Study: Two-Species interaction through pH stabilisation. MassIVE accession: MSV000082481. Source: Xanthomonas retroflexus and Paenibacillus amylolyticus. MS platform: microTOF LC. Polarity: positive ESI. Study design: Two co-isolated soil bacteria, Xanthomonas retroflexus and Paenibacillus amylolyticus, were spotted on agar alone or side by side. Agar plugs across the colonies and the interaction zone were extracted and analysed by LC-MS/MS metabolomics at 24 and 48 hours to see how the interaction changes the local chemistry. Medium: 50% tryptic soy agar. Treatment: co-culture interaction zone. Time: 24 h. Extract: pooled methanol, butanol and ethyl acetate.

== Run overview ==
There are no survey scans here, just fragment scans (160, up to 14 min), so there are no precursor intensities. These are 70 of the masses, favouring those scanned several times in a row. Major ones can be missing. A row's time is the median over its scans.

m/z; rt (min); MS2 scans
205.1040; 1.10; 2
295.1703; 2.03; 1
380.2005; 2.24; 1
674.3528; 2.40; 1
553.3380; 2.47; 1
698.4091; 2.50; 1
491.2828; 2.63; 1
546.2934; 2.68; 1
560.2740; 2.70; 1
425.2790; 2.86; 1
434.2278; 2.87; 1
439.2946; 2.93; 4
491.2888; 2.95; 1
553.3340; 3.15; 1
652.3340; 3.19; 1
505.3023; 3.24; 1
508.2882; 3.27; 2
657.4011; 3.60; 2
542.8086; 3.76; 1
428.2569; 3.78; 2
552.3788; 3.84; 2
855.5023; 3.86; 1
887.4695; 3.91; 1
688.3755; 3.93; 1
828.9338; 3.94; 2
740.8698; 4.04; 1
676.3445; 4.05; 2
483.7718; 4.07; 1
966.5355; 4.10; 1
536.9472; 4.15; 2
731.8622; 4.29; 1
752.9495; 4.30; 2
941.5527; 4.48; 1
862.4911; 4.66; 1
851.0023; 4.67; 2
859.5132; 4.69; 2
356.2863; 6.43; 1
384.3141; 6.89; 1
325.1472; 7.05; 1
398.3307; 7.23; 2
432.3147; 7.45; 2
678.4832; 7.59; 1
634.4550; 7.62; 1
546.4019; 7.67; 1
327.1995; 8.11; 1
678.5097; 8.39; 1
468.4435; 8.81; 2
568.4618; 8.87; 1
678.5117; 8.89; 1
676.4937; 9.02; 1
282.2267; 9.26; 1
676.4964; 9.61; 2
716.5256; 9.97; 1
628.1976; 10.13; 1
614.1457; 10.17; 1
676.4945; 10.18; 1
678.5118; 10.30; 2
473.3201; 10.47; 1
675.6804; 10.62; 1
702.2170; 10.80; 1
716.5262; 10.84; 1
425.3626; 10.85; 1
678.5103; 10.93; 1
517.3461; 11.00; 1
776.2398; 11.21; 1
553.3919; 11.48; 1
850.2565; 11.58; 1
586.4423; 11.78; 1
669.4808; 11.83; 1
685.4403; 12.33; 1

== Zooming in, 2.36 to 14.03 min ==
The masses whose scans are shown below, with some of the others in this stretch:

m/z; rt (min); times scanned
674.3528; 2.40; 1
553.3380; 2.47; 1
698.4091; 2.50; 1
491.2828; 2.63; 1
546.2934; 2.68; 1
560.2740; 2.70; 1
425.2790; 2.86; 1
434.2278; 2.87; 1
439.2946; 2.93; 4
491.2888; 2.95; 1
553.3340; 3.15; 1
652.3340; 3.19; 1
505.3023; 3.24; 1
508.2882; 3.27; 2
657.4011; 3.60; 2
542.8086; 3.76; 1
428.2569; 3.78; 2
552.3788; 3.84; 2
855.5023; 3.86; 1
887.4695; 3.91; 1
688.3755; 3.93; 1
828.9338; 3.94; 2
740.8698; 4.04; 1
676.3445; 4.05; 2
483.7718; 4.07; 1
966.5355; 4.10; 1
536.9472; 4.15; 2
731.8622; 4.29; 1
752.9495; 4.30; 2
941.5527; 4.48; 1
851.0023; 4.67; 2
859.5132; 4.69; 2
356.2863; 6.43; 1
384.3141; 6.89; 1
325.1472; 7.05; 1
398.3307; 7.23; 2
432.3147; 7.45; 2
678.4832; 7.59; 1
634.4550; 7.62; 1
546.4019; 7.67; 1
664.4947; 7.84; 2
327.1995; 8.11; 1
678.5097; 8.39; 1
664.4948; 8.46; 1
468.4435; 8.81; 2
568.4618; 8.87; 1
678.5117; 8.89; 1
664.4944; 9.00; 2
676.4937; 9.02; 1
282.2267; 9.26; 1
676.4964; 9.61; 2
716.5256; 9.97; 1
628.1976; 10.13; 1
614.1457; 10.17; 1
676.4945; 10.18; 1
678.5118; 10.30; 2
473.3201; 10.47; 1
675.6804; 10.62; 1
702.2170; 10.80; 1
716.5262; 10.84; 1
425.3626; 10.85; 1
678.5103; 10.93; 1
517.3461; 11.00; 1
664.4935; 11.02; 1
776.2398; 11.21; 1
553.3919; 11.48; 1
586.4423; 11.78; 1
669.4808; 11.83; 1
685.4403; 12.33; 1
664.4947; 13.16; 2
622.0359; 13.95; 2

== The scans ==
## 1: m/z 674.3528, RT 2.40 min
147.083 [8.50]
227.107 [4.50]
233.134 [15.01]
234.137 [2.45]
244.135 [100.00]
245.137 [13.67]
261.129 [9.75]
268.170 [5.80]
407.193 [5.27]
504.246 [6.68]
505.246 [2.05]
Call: Ion C32H48N7O9+, likely [M+H]+ of C32H47N7O9; structure open.
Structure candidates for C32H47N7O9 [M+H]+, most likely first:
CC(N)C(=O)NC(C(=O)N1CCCC1C(=O)NC(Cc1ccc(O)cc1)C(=O)N1CCCC1C(=O)NC(CCC(N)=O)C(=O)O)C(C)C, p=45%
something else, p=55%

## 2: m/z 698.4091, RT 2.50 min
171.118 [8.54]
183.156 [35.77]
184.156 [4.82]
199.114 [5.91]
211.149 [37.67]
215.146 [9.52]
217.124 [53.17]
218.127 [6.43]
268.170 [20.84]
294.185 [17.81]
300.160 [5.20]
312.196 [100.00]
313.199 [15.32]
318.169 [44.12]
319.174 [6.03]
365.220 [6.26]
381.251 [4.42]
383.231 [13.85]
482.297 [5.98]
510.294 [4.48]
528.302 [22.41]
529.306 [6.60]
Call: Ion C32H56N7O10+, likely [M+H]+ of C32H55N7O10; structure open. Likely class: Polypeptides.

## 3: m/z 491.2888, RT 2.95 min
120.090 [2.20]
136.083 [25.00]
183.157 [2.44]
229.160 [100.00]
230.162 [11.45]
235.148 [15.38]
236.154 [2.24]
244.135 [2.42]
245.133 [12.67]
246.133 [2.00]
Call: Ion formula C25H39N4O6+; adduct and structure open. Likely class: Carboxylic acids and derivatives.

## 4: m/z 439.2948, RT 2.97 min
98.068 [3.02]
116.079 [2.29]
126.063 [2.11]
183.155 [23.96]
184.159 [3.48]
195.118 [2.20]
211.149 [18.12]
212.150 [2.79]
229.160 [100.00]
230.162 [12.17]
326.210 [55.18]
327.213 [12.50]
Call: Assigned product ions: 229.160 C16H21O+, 211.149 C16H19+. Ion C22H39N4O5+, likely [M+H]+ of C22H38N4O5; structure open. Likely class: Polypeptides.
Structure candidates for C22H38N4O5 [M+H]+, most likely first:
CC(C)CC(N)C(=O)N1CCCC1C(=O)N1CCCC1C(=O)NC(CC(C)C)C(=O)O, p=13%
CCC(C)C(N)C(=O)N1CCCC1C(=O)N1CCCC1C(=O)NC(CC(C)C)C(=O)O (in silico), p=6%
CCC(C)C(N)C(=O)N1CCCC1C(=O)N1CCCC1C(=O)NC(C(=O)O)C(C)CC (in silico), p=5%
CCC(C)C(NC(=O)C1CCCN1C(=O)C1CCCN1C(=O)C(N)CC(C)C)C(=O)O (in silico), p=4%
something else, p=72%

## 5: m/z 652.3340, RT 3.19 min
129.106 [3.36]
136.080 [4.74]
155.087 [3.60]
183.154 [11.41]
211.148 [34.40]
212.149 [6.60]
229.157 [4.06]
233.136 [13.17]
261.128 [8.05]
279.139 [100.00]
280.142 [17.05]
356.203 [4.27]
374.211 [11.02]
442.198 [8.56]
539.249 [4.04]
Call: Ion C34H46N5O8+, likely [M+H]+ of C34H45N5O8; structure open.
Structure candidates for C34H45N5O8 [M+H]+, most likely first:
CC(C)CC(N)C(=O)N1CCCC1C(=O)NC(Cc1ccc(O)cc1)C(=O)N1CCCC1C(=O)NC(Cc1ccc(O)cc1)C(=O)O, p=46%
CCC(C)C(N)C(=O)N1CCCC1C(=O)NC(Cc1ccc(O)cc1)C(=O)N1CCCC1C(=O)NC(Cc1ccc(O)cc1)C(=O)O (in silico), p=6%
something else, p=48%

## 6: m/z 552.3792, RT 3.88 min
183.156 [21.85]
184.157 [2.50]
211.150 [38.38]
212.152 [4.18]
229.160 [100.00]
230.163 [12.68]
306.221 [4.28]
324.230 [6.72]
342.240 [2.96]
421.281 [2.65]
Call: Ion C28H50N5O6+, likely [M+H]+ of C28H49N5O6; structure open. Likely class: Carboxylic acids and derivatives.
Structure candidates for C28H49N5O6 [M+H]+, most likely first:
CCC(C)C(N)C(=O)N1CCCC1C(=O)NC(C(=O)N1CCCC1C(=O)NC(C(=O)O)C(C)CC)C(C)CC (in silico), p=16%
CC(C)CC(N)C(=O)N1CCCC1C(=O)NC(CC(C)C)C(=O)N1CCCC1C(=O)NC(CC(C)C)C(=O)O, p=5%
something else, p=79%

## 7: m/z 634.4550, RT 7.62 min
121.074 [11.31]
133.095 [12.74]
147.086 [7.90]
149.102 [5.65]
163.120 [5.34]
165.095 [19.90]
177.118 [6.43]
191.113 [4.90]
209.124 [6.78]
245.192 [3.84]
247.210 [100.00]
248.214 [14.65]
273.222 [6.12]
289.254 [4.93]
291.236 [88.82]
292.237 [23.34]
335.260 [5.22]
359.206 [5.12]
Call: [M+NH4]+ of C33H60O10; a weak lead is Nonoxynol-9, CCCCCCCCCc1ccc(OCCOCCOCCOCCOCCOCCOCCOCCOCCO)cc1 or something close to it.
Structure candidates for C33H60O10 [M+NH4]+, most likely first:
Nonoxynol-9, CCCCCCCCCc1ccc(OCCOCCOCCOCCOCCOCCOCCOCCOCCO)cc1, p=39%
something else, p=61%

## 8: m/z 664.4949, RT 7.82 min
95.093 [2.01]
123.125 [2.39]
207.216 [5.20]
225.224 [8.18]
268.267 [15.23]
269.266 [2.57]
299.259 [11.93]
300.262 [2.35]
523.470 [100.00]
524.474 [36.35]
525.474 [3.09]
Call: Fragments: 299.259 C18H35O3+, 268.267 C17H34NO+, 225.224 C15H29O+. [M+H]+ of PE 30:0, C35H70NO8P.

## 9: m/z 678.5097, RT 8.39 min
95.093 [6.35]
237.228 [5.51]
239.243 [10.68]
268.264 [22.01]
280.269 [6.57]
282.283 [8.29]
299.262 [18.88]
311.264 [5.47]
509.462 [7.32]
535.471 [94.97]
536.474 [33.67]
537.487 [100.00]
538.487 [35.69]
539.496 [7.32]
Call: Ion C36H73NO8P+, likely [M+H]+ of C36H72NO8P; structure open. Likely class: Glycerophospholipids.

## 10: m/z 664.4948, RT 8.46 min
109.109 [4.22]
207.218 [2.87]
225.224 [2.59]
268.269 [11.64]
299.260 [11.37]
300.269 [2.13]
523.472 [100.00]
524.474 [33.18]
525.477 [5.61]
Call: Ion formula C35H71NO8P+; adduct and structure open. Likely class: Glycerophospholipids.

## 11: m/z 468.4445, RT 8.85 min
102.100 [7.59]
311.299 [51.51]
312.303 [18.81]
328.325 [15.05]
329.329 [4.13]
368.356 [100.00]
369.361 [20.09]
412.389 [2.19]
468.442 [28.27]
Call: [M+H]+ of C29H57NO3; a weak lead is CCCCCCCCCCCCCCCCCC(=O)OCCN1C(C)(C)CC(O)CC1(C)C or something close to it. This scan alone may not settle the call.

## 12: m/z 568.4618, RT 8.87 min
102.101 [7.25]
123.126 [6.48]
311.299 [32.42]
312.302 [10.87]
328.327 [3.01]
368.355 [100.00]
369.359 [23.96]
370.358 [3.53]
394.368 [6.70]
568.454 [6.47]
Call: Ion C33H62NO6+, likely [M+H]+ of C33H61NO6; structure open.
Structure candidates for C33H61NO6 [M+H]+, most likely first:
CCCCCCCCCCCCCCCCCC(=O)OCCN1C(C)(C)CC(OC(=O)CCC(=O)O)CC1(C)C (in silico), p=22%
something else, p=78%

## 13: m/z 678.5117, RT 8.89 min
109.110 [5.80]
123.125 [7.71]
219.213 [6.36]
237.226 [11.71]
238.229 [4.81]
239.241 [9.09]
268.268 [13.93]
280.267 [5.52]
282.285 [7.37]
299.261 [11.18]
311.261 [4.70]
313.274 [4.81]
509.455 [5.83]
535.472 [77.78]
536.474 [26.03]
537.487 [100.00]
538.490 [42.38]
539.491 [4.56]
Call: Ion C36H73NO8P+, likely [M+H]+ of C36H72NO8P; structure open. This scan alone may not settle the call.

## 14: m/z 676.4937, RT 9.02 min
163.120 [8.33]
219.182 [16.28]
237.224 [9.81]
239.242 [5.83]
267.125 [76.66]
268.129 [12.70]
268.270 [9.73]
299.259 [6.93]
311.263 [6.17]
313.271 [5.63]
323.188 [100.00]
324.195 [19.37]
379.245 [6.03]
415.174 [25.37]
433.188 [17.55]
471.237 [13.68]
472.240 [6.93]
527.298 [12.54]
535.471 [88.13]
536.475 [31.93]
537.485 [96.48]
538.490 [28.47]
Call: Neutral losses: C2H8NO4P to 535.471. Ion C36H71NO8P+, likely [M+H]+ of C36H70NO8P; structure open. Likely class: Glycerophospholipids. This scan alone may not settle the call.

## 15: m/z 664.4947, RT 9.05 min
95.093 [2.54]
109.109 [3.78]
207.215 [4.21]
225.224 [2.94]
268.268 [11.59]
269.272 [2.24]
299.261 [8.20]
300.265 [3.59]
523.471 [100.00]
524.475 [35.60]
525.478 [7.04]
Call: Assigned ions: 299.261 C18H35O3+, 268.268 C17H34NO+. [M+H]+ of PE 30:0, C35H70NO8P.

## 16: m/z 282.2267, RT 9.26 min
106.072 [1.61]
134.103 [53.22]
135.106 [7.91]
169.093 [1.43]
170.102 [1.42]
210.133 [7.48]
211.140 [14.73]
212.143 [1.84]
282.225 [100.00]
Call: Ion formula probably C17H32NS+.

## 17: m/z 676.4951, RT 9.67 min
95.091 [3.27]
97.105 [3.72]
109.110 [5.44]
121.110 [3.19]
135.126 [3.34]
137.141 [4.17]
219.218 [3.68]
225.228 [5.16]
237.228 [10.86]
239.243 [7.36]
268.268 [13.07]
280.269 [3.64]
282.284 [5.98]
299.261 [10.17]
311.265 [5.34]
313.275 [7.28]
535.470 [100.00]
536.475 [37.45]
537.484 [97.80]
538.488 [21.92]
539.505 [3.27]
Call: Fragment formulas: 313.275 C19H37O3+, 299.261 C18H35O3+, 268.268 C17H34NO+. Ion C36H71NO8P+, likely [M+H]+ of C36H70NO8P; structure open. Likely class: Glycerophospholipids.

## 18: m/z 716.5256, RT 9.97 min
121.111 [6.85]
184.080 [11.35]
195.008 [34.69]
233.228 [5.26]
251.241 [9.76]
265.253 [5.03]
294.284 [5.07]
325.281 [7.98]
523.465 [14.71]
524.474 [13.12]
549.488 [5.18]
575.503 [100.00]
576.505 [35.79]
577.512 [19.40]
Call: Ion C39H75NO8P+, likely [M+H]+ of C39H74NO8P; structure open. Likely class: Glycerophospholipids.

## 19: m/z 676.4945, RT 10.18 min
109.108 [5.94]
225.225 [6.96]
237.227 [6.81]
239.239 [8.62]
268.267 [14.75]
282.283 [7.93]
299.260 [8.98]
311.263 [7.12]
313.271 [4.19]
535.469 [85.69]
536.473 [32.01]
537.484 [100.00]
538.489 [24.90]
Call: Ion C36H71NO8P+, likely [M+H]+ of C36H70NO8P; structure open. Likely class: Glycerophospholipids.

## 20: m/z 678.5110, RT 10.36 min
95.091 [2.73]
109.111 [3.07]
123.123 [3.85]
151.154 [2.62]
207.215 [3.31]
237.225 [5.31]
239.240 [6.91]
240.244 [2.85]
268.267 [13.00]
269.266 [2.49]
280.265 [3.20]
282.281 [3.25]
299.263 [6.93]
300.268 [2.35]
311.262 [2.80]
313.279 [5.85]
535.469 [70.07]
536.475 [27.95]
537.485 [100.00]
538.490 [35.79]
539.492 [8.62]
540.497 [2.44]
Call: Ion C36H73NO8P+, likely [M+H]+ of C36H72NO8P; structure open. Likely class: Glycerophospholipids. This scan alone may not settle the call.

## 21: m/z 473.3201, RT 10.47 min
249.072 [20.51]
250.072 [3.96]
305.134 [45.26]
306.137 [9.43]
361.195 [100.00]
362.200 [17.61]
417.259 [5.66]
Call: Ion C29H46O3P+, likely [M+H]+ of C29H45O3P; structure open. Likely class: Benzene and substituted derivatives. This scan alone may not settle the call.
Structure candidates for C29H45O3P [M+H]+, most likely first:
bis(2,4-ditert-butylphenyl) methyl phosphite, COP(Oc1ccc(C(C)(C)C)cc1C(C)(C)C)Oc1ccc(C(C)(C)C)cc1C(C)(C)C, p=24%
CC(C)(C)c1ccc(OP(C)(=O)Oc2ccc(C(C)(C)C)cc2C(C)(C)C)c(C(C)(C)C)c1, p=7%
Cc1cc(C(C)(C)C)c(OP(O)Oc2ccc(C(C)(C)C)cc2C(C)(C)C)c(C(C)(C)C)c1, p=3%
something else, p=66%

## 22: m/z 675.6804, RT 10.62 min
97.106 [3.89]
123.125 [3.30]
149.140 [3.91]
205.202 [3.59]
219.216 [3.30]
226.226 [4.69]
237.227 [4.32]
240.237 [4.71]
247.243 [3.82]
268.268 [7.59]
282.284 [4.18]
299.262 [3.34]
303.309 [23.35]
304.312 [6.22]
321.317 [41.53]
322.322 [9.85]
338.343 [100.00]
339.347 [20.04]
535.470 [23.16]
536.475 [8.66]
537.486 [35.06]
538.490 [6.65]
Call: Ion formula C44H87N2O2+; adduct and structure open. This scan alone may not settle the call.

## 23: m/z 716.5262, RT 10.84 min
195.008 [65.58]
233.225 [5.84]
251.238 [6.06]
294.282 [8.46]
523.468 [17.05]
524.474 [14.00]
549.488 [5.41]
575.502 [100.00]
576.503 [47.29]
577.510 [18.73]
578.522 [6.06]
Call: Fragments: 524.474 C32H62NO4+, 294.282 C19H36NO+, 251.238 C17H31O+, 233.225 C17H29+. Ion C39H75NO8P+, likely [M+H]+ of C39H74NO8P; structure open. Likely class: Glycerophospholipids.

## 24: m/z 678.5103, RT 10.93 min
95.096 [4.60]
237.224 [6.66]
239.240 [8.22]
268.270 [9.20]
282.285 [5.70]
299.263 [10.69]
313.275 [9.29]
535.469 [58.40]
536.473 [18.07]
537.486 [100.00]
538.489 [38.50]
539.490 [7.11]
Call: Ion C36H73NO8P+, likely [M+H]+ of C36H72NO8P; structure open. Likely class: Glycerophospholipids.

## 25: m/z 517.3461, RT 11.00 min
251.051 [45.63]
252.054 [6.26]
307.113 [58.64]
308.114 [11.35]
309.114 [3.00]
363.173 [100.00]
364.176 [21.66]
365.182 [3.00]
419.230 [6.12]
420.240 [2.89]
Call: Ion C31H50O4P+, likely [M+H]+ of C31H49O4P; structure open. Likely class: Organic phosphoric acids and derivatives.
Structure candidates for C31H49O4P [M+H]+, most likely first:
CC(C)OP(=O)(Oc1ccc(C(C)(C)C)cc1C(C)(C)C)Oc1ccc(C(C)(C)C)cc1C(C)(C)C (in silico), p=14%
CCCOP(=O)(Oc1ccc(C(C)(C)C)cc1C(C)(C)C)Oc1ccc(C(C)(C)C)cc1C(C)(C)C (in silico), p=6%
something else, p=80%

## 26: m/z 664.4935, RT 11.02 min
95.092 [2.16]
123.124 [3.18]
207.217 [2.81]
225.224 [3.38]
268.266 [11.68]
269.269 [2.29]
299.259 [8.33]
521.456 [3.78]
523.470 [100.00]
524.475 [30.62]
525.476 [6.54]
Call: Ion formula probably C35H71NO8P+. This scan alone may not settle the call.

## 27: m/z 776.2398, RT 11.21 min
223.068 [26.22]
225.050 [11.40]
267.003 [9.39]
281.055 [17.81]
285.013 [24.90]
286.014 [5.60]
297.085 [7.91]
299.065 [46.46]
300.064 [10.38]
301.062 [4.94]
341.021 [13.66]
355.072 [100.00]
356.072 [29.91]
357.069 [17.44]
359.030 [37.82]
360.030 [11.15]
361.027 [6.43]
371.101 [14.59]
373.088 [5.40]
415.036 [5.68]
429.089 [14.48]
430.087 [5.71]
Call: Likely siloxane background ion.

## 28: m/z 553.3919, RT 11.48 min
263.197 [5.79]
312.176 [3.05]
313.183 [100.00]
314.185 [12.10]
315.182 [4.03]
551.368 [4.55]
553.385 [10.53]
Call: Ion C30H58NaO5S+, likely [M+Na]+ of C30H58O5S; structure open.
Structure candidates for C30H58O5S [M+Na]+, most likely first:
Didodecyl 3,3'-sulphinylbispropionate, CCCCCCCCCCCCOC(=O)CC[S+]([O-])CCC(=O)OCCCCCCCCCCCC, p=37%
something else, p=63%

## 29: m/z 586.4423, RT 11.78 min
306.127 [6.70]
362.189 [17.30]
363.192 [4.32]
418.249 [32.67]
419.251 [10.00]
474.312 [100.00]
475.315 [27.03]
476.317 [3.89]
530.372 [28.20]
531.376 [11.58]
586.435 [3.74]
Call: Ion C36H61NO3P+, likely [M+H]+ of C36H60NO3P; structure open. Likely class: Benzene and substituted derivatives. This scan alone may not settle the call.

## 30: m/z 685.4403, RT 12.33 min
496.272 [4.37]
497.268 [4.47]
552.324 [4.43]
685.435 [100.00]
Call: Ion formula probably C42H63NaO4P+. Another ion of the same compound would help confirm this.

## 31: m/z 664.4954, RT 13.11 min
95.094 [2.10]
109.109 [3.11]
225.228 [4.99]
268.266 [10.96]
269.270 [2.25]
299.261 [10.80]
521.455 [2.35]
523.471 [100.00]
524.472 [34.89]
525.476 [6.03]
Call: Ion formula probably C35H71NO8P+. This scan alone may not settle the call.

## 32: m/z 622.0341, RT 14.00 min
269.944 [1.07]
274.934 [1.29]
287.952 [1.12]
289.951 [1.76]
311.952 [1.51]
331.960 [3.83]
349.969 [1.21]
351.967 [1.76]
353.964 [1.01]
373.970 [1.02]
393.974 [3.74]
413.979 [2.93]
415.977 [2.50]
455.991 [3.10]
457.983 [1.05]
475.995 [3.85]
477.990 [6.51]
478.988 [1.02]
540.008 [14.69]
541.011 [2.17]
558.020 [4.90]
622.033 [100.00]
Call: Likely inorganic or metal-containing ion. This scan alone may not settle the call.

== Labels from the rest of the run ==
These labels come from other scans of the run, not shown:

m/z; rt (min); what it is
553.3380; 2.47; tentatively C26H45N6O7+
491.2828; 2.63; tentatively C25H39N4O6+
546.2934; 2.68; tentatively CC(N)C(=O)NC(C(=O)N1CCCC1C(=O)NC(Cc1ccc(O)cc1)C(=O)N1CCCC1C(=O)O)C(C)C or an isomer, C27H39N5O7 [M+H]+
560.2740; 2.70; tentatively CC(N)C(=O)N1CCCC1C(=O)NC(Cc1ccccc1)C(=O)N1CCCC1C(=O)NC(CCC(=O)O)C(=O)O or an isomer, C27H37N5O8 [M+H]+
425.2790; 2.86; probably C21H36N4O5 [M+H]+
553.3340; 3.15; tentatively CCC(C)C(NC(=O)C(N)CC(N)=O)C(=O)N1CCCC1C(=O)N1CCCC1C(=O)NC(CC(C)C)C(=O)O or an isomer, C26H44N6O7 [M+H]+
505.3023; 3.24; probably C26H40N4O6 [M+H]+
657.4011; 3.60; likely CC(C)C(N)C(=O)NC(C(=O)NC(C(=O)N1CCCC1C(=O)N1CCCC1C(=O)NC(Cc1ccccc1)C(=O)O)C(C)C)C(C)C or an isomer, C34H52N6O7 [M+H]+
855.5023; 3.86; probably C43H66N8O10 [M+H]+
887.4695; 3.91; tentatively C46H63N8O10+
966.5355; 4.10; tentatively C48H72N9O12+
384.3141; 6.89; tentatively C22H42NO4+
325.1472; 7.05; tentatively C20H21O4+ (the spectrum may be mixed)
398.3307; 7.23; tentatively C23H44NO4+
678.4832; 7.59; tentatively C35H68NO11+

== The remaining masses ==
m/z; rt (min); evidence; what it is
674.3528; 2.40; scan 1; probably C32H47N7O9 [M+H]+
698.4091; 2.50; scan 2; probably C32H55N7O10 [M+H]+
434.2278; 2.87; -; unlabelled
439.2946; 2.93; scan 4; probably C22H38N4O5 [M+H]+
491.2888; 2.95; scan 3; C25H39N4O6+
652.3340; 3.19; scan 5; probably C34H45N5O8 [M+H]+
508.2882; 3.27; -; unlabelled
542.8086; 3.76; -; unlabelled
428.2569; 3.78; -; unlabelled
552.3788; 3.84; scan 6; probably C28H49N5O6 [M+H]+
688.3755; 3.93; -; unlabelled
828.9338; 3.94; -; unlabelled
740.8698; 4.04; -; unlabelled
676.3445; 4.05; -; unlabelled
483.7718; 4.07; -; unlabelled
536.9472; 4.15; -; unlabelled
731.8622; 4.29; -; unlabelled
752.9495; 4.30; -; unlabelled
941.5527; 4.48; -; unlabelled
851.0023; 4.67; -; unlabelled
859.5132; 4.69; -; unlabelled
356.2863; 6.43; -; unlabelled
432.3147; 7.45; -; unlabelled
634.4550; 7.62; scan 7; tentatively Nonoxynol-9 or an isomer, C33H60O10 [M+NH4]+, usually a lab contaminant
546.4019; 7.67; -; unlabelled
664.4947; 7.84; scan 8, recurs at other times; PE 30:0, C35H70NO8P [M+H]+ (perhaps background, or a peak's tail)
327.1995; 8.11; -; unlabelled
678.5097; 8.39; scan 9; probably C36H72NO8P [M+H]+
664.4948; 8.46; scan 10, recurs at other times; C35H71NO8P+ (perhaps background, or a peak's tail)
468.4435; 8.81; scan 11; tentatively CCCCCCCCCCCCCCCCCC(=O)OCCN1C(C)(C)CC(O)CC1(C)C or an isomer, C29H57NO3 [M+H]+, usually a lab contaminant
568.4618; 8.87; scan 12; probably C33H61NO6 [M+H]+
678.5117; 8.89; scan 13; probably C36H72NO8P [M+H]+
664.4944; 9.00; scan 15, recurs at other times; PE 30:0, C35H70NO8P [M+H]+ (perhaps background, or a peak's tail)
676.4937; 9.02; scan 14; probably C36H70NO8P [M+H]+
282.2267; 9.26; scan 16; tentatively C17H32NS+
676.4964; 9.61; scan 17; probably C36H70NO8P [M+H]+
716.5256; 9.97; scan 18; probably C39H74NO8P [M+H]+
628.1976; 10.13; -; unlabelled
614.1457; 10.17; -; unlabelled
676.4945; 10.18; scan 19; probably C36H70NO8P [M+H]+
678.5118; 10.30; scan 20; probably C36H72NO8P [M+H]+
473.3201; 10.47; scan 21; probably C29H45O3P [M+H]+
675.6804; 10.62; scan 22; probably C44H87N2O2+
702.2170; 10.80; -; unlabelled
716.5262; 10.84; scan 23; probably C39H74NO8P [M+H]+
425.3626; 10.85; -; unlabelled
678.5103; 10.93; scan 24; probably C36H72NO8P [M+H]+
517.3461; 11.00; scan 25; probably C31H49O4P [M+H]+
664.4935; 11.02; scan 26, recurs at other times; tentatively C35H71NO8P+ (perhaps background, or a peak's tail)
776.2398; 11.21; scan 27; probably a siloxane background ion
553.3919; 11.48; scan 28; probably C30H58O5S [M+Na]+
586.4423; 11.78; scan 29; probably C36H60NO3P [M+H]+
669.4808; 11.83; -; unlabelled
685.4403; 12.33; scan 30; tentatively C42H63NaO4P+
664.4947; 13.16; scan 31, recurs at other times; tentatively C35H71NO8P+ (perhaps background, or a peak's tail)
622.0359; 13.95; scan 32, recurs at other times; probably an inorganic or metal-containing ion (perhaps background, or a peak's tail)